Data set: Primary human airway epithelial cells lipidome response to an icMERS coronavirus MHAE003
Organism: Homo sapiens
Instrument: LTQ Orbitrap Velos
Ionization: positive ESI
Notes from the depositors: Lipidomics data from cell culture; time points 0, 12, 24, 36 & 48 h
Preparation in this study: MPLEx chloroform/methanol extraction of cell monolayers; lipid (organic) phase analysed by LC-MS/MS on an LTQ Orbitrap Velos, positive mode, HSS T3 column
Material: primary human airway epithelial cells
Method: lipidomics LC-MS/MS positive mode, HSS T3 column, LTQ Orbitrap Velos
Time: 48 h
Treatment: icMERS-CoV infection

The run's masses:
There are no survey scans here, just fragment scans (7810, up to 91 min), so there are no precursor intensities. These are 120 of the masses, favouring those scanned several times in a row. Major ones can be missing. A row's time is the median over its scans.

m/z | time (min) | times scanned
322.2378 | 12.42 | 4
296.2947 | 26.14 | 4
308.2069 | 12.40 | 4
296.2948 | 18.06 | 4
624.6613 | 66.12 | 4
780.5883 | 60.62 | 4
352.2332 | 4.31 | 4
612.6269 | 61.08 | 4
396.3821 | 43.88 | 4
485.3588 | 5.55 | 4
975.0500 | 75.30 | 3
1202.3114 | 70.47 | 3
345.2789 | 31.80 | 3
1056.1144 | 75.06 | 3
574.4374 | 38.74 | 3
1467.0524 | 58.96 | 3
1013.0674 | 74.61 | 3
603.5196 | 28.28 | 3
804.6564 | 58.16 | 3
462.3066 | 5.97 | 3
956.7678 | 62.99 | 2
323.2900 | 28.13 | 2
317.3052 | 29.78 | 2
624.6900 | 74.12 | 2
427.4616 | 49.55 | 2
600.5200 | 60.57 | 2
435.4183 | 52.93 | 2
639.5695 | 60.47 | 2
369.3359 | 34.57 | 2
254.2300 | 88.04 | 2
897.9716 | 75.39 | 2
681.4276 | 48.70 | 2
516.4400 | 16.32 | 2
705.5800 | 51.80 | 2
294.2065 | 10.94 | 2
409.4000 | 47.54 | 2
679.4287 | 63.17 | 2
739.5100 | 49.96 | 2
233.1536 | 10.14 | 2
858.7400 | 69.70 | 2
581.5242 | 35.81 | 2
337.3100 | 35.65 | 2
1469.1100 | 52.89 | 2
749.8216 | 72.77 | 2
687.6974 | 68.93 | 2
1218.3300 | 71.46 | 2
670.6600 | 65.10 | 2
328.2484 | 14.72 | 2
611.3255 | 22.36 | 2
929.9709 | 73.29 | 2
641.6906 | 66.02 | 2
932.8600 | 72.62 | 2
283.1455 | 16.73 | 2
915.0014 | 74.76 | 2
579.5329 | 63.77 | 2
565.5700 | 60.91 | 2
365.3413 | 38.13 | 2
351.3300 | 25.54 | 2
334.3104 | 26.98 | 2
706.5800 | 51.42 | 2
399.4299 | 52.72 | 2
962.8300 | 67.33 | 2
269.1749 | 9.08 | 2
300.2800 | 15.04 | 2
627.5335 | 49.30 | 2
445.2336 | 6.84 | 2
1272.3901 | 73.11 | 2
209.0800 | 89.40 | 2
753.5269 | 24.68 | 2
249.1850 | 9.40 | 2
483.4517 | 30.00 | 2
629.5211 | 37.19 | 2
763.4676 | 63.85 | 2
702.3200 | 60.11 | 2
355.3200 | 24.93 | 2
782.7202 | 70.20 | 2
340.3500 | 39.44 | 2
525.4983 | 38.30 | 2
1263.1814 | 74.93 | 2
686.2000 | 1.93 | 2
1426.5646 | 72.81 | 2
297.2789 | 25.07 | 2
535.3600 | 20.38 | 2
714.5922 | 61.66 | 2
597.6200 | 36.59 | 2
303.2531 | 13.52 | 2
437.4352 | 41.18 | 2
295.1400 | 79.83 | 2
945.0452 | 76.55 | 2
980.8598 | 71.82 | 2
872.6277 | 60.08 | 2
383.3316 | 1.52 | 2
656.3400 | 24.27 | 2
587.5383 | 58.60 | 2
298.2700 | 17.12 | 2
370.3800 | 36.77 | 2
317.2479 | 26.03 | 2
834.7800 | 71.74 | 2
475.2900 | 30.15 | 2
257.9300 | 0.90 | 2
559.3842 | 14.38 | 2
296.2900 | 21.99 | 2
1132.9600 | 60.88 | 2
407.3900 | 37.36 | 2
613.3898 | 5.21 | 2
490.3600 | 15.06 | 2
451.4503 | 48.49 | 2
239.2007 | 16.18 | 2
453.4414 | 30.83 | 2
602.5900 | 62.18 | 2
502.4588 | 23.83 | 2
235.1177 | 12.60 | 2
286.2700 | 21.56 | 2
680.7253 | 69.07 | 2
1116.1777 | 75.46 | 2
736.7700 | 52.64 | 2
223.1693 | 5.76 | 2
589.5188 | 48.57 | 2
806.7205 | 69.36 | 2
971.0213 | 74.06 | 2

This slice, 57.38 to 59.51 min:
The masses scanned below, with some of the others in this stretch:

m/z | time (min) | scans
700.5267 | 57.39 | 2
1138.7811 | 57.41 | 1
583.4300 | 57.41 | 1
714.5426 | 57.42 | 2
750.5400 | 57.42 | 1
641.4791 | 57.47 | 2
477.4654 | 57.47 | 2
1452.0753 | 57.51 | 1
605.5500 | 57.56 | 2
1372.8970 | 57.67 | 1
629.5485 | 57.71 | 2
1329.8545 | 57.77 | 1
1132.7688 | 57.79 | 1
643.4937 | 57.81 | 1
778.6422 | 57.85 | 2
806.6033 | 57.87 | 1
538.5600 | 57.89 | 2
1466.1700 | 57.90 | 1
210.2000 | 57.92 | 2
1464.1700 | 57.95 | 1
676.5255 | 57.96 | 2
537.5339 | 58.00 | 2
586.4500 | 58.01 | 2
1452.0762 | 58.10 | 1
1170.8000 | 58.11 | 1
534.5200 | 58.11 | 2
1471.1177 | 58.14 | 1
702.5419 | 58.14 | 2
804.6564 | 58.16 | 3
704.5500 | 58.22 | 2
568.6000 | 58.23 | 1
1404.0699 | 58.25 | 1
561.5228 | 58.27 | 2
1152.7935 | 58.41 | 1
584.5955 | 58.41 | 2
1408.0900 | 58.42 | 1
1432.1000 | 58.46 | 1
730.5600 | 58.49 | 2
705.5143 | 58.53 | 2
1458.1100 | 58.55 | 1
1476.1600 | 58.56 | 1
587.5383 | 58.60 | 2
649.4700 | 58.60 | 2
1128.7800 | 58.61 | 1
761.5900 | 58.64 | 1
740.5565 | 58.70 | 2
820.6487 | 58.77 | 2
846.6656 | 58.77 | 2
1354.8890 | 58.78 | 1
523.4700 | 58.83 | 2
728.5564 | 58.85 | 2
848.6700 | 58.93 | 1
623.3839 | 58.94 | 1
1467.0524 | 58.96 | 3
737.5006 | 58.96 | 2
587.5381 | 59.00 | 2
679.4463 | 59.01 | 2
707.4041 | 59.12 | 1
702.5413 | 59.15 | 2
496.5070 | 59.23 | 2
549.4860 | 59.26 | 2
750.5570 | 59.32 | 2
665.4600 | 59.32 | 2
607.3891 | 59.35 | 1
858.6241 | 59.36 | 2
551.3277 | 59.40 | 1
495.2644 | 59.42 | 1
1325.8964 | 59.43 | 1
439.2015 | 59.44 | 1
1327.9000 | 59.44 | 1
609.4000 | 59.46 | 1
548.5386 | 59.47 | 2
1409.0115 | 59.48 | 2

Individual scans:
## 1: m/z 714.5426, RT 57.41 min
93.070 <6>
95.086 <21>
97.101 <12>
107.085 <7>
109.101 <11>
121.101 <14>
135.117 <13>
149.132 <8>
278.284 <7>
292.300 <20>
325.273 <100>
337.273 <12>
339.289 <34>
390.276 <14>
Ion C40H77NO7P+, likely [M+H]+ of C40H76NO7P; structure open. Estimated probability 0.99. Class: Glycerophospholipids.
Fragment ions:
  93.070 = C7H9+
  95.086 = C7H11+
  97.101 = C7H13+
  107.085 = C8H11+
  109.101 = C8H13+
  121.101 = C9H13+
  135.117 = C10H15+
  149.132 = C11H17+
  278.284 = C19H36N+
  292.300 = C20H38N+
  325.273 = C20H37O3+
  337.273 = C21H37O3+
  339.289 = C21H39O3+

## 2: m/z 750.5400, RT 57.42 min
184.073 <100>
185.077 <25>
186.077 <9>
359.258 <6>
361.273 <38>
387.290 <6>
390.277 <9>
Composition C43H77NO7P+; not identified further. Estimated probability 0.95. Class: Glycerophospholipids.
Fragment ions:
  184.073 = C5H15NO4P+
  359.258 = C23H35O3+
  361.273 = C23H37O3+
  387.290 = C25H39O3+

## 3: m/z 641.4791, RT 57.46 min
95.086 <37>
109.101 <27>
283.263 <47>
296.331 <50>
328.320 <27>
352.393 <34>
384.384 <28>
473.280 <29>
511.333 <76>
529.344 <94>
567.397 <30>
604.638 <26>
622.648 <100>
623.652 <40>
By mass alone: 109.101 C8H13+, 95.086 C7H11+.

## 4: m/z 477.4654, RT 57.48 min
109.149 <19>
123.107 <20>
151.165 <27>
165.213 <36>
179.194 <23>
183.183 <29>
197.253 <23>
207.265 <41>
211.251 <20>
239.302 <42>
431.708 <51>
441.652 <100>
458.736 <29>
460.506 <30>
Composition C32H61O2+; not identified further. This scan alone may not settle the call. Some main peaks are unassigned, so the spectrum may be mixed.

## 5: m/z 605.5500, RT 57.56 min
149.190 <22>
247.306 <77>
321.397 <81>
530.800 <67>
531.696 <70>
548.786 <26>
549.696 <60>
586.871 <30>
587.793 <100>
Composition C39H73O4+; not identified further. This scan alone may not settle the call.

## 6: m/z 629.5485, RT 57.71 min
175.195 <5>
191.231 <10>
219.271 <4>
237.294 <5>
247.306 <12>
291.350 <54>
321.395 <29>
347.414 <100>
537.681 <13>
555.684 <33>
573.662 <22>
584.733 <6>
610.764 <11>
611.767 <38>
Composition C41H73O4+; not identified further. This scan alone may not settle the call.

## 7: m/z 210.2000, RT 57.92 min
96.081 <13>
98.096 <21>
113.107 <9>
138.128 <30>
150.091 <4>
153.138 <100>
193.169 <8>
Unassigned.

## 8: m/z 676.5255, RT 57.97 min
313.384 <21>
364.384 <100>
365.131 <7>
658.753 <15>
Composition C37H75NO7P+; not identified further. This scan alone may not settle the call. Some main peaks are unassigned, so the spectrum may be mixed.

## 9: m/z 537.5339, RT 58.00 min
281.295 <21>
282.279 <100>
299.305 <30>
Likely N-[2-(hexadecanoylamino)ethyl]hexadecanamide, CCCCCCCCCCCCCCCC(=O)NCCNC(=O)CCCCCCCCCCCCCCC or a close isomer (C34H68N2O2, [M+H]+). Estimated probability 0.73. Class: Fatty Acyls.
Fragment ions:
  281.295 = C18H37N2+
  282.279 = C18H36NO+
  299.305 = C18H39N2O+

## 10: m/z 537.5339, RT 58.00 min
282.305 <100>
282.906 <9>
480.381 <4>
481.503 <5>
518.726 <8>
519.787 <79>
Best ion formula, uncertain: C34H69N2O2+. This scan alone may not settle the call.

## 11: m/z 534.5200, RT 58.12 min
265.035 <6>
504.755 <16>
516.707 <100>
Composition C35H68NO2+; not identified further. This scan alone may not settle the call. Some main peaks are unassigned, so the spectrum may be mixed.

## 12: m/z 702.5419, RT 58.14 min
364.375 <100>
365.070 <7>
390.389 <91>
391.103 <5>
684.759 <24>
Composition C39H77NO7P+; not identified further. This scan alone may not settle the call. Some main peaks are unassigned, so the spectrum may be mixed.

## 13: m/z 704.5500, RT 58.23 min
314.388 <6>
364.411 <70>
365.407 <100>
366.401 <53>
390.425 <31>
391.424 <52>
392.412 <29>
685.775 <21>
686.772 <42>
Best ion formula, uncertain: C39H77NO7P+. The selected precursor is its M+2 isotope peak.

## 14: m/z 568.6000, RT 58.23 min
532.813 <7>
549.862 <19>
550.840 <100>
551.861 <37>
Best ion formula, uncertain: C37H78NO2+. This scan alone may not settle the call.

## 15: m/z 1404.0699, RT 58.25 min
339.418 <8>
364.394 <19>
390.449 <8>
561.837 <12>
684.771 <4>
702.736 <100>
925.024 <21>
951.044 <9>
Composition C78H153N2O14P2+; not identified further. Another ion of the same compound would help confirm this. Some main peaks are unassigned, so the spectrum may be mixed.

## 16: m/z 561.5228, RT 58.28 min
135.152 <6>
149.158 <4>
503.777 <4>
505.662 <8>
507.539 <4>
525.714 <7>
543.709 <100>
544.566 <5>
Best ion formula, uncertain: C37H69O3+. This scan alone may not settle the call. Some main peaks are unassigned, so the spectrum may be mixed.

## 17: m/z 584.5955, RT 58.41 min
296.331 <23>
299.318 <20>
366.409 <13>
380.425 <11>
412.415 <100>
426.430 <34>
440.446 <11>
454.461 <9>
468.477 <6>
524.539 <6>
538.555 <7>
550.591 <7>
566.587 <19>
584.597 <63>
Ranked ion formulas (unconfirmed): C37H78NO3+, score 0.89. Top candidate: [M+H]+ of C37H77NO3. Assuming C37H78NO3+: assigned ions: 566.587 C37H76NO2+, 538.555 C35H72NO2+, 524.539 C34H70NO2+, 468.477 C30H62NO2+, 454.461 C29H60NO2+, 440.446 C28H58NO2+, 426.430 C27H56NO2+, 412.415 C26H54NO2+, 380.425 C26H54N+, 366.409 C25H52N+, 296.331 C20H42N+. Mass differences fit H2O to 566.587.

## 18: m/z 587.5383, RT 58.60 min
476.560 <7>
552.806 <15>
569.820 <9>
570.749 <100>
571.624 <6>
Best ion formula, uncertain: C39H71O3+. This scan alone may not settle the call. Some main peaks are unassigned, so the spectrum may be mixed.

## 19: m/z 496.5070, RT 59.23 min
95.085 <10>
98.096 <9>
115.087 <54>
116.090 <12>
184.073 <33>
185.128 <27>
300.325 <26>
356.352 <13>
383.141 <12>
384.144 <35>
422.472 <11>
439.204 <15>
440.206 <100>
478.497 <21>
Mass differences fit H2O to 478.497. By mass alone: 115.087 C5H11N2O+, 98.096 C6H12N+, 95.085 C7H11+.

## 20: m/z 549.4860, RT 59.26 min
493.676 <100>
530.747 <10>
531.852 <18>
Composition C35H65O4+; not identified further. This scan alone may not settle the call.

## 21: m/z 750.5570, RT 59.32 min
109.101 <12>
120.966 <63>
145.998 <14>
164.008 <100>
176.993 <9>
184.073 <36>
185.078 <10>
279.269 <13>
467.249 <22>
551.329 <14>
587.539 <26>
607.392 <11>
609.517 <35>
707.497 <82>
By mass alone: 109.101 C8H13+.

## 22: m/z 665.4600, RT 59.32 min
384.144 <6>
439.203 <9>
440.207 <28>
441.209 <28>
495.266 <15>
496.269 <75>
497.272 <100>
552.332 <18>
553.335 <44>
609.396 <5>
Best ion formula, uncertain: C42H64O4P+. The selected precursor is its M+2 isotope peak.

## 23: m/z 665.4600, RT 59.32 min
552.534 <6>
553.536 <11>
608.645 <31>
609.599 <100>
Best ion formula, uncertain: C42H64O4P+. The selected precursor is its M+2 isotope peak.

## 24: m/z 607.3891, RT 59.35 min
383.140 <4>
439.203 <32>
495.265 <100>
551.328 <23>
Ion C38H56O4P+, likely [M+H]+ of C38H55O4P; structure open. Estimated probability 0.88. Class: Organic phosphoric acids and derivatives.
Fragment ions:
  383.140 = C22H24O4P+
  439.203 = C26H32O4P+
  495.265 = C30H40O4P+
  551.328 = C34H48O4P+ (C4H8 lost)
Candidates for C38H55O4P [M+H]+, with the chance of each:
  CC(C)(C)c1ccc(OP(=O)(Oc2ccc(C(C)(C)C)cc2C(C)(C)C)Oc2ccc(C(C)(C)C)cc2C(C)(C)C)cc1 (in silico), p=0.16
  (2-tert-butylphenyl) bis(2,4-ditert-butylphenyl) phosphate, CC(C)(C)c1ccc(OP(=O)(Oc2ccccc2C(C)(C)C)Oc2ccc(C(C)(C)C)cc2C(C)(C)C)c(C(C)(C)C)c1, p=0.04
  not listed, p=0.80

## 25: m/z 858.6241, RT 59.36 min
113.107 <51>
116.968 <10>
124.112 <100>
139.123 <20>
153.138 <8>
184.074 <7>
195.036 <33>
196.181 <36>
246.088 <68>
By mass alone: 153.138 C9H17N2+, 139.123 C8H15N2+, 124.112 C8H14N+, 113.107 C6H13N2+.

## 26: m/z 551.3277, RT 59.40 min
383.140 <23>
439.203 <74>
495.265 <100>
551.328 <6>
Ion C34H48O4P+, likely [M+H]+ of C34H47O4P; structure open. Estimated probability 0.75.
Fragment ions:
  383.140 = C22H24O4P+
  439.203 = C26H32O4P+
  495.265 = C30H40O4P+ (C4H8 lost)
  551.328 = precursor
Candidates for C34H47O4P [M+H]+, with the chance of each:
  bis(2,4-ditert-butylphenyl) phenyl phosphate, CC(C)(C)c1ccc(OP(=O)(Oc2ccccc2)Oc2ccc(C(C)(C)C)cc2C(C)(C)C)c(C(C)(C)C)c1, p=0.28
  CC(C)(C)c1ccc(OP(=O)(Oc2ccc(C(C)(C)C)cc2)Oc2ccc(C(C)(C)C)cc2C(C)(C)C)cc1 (in silico), p=0.03
  not listed, p=0.69

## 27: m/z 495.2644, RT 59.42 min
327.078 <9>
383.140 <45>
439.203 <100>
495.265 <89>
[M+H]+ of C30H39O4P; best candidate, uncertain: tris(4-tert-butylphenyl) phosphate, CC(C)(C)c1ccc(OP(=O)(Oc2ccc(C(C)(C)C)cc2)Oc2ccc(C(C)(C)C)cc2)cc1. Estimated probability 0.53. Class: Organic phosphoric acids and derivatives.
Fragment ions:
  327.078 = C18H16O4P+
  383.140 = C22H24O4P+
  439.203 = C26H32O4P+ (C4H8 lost)
  495.265 = precursor
Candidates for C30H39O4P [M+H]+, with the chance of each:
  tris(4-tert-butylphenyl) phosphate, CC(C)(C)c1ccc(OP(=O)(Oc2ccc(C(C)(C)C)cc2)Oc2ccc(C(C)(C)C)cc2)cc1, p=0.53
  Tris(tert-butylphenyl) phosphate, CC(C)(C)c1ccccc1OP(=O)(Oc1ccccc1C(C)(C)C)Oc1ccccc1C(C)(C)C, p=0.09
  tris[4-(2-methylpropyl)phenyl] phosphate, CC(C)Cc1ccc(OP(=O)(Oc2ccc(CC(C)C)cc2)Oc2ccc(CC(C)C)cc2)cc1, p=0.06
  not listed, p=0.32

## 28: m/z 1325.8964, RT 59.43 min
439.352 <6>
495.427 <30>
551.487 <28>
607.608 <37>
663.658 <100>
Best ion formula, uncertain: C84H127O8P2+. Another ion of the same compound would help confirm this. Some main peaks are unassigned, so the spectrum may be mixed.

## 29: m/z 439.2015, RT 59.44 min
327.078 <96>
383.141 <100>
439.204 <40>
Ion C26H32O4P+, likely [M+H]+ of C26H31O4P; structure open. Estimated probability 0.78.
Fragment ions:
  327.078 = C18H16O4P+
  383.141 = C22H24O4P+ (C4H8 lost)
  439.204 = precursor

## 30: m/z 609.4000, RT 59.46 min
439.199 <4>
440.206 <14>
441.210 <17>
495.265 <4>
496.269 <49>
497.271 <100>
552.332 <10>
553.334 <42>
Ranked ion formulas (unconfirmed): C34H57O9+, score 0.14.

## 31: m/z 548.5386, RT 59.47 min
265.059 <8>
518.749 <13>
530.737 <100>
Composition C36H70NO2+; not identified further. This scan alone may not settle the call. Some main peaks are unassigned, so the spectrum may be mixed.

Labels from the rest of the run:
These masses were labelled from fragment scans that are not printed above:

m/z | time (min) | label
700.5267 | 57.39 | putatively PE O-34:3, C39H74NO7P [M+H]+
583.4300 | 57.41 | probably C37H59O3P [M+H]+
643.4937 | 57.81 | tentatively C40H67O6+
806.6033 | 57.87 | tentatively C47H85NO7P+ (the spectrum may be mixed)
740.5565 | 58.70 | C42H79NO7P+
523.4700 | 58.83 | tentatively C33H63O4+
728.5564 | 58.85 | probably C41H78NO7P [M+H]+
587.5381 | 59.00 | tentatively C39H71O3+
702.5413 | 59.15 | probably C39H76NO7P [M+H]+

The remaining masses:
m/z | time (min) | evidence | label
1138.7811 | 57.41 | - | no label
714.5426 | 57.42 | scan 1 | probably C40H76NO7P [M+H]+
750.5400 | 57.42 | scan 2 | C43H77NO7P+
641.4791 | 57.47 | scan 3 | no label
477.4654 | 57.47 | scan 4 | probably C32H61O2+ (the spectrum may be mixed)
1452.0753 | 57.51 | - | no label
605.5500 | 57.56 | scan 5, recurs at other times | probably C39H73O4+ (perhaps background, or a peak's tail)
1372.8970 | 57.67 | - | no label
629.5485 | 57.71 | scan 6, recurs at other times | probably C41H73O4+ (perhaps background, or a peak's tail)
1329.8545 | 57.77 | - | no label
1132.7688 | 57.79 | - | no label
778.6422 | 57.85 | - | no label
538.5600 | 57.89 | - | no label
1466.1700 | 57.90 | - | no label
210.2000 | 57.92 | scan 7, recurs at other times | no label (perhaps background, or a peak's tail)
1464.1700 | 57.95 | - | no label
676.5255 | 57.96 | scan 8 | probably C37H75NO7P+ (the spectrum may be mixed)
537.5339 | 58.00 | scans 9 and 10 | likely N-[2-(hexadecanoylamino)ethyl]hexadecanamide or an isomer, C34H68N2O2 [M+H]+, usually a lab contaminant
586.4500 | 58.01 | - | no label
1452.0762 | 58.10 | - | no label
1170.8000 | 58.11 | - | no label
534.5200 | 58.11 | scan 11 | probably C35H68NO2+ (the spectrum may be mixed)
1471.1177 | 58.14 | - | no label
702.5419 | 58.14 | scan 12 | probably C39H77NO7P+ (the spectrum may be mixed)
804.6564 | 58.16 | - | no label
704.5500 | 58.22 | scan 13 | perhaps an isotope peak of C39H77NO7P+
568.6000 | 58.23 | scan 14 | tentatively C37H78NO2+
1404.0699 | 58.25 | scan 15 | probably C78H153N2O14P2+ (the spectrum may be mixed)
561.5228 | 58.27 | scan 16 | tentatively C37H69O3+ (the spectrum may be mixed)
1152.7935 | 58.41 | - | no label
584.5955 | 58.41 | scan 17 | no label
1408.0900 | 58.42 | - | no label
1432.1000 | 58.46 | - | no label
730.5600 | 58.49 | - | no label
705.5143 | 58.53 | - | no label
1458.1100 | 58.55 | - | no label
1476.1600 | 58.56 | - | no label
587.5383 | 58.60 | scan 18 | tentatively C39H71O3+ (the spectrum may be mixed)
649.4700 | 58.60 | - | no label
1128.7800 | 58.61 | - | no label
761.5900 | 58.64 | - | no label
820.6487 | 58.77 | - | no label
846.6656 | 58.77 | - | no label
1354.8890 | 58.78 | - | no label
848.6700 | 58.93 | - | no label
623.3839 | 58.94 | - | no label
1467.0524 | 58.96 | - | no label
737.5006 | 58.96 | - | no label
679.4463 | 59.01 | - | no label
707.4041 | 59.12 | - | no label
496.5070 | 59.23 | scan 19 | no label
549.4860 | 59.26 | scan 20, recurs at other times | probably C35H65O4+ (perhaps background, or a peak's tail)
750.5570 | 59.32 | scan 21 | no label
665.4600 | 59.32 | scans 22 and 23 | perhaps an isotope peak of C42H64O4P+
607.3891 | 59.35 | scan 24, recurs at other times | probably C38H55O4P [M+H]+ (perhaps background, or a peak's tail)
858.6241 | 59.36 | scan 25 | no label
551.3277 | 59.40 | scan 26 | probably C34H47O4P [M+H]+
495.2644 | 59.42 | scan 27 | tentatively tris(4-tert-butylphenyl) phosphate, C30H39O4P [M+H]+, usually a lab contaminant
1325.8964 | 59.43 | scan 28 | tentatively C84H127O8P2+ (the spectrum may be mixed)
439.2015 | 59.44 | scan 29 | probably C26H31O4P [M+H]+
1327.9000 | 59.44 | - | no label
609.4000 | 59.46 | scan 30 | no label
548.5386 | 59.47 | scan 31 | probably C36H70NO2+ (the spectrum may be mixed)
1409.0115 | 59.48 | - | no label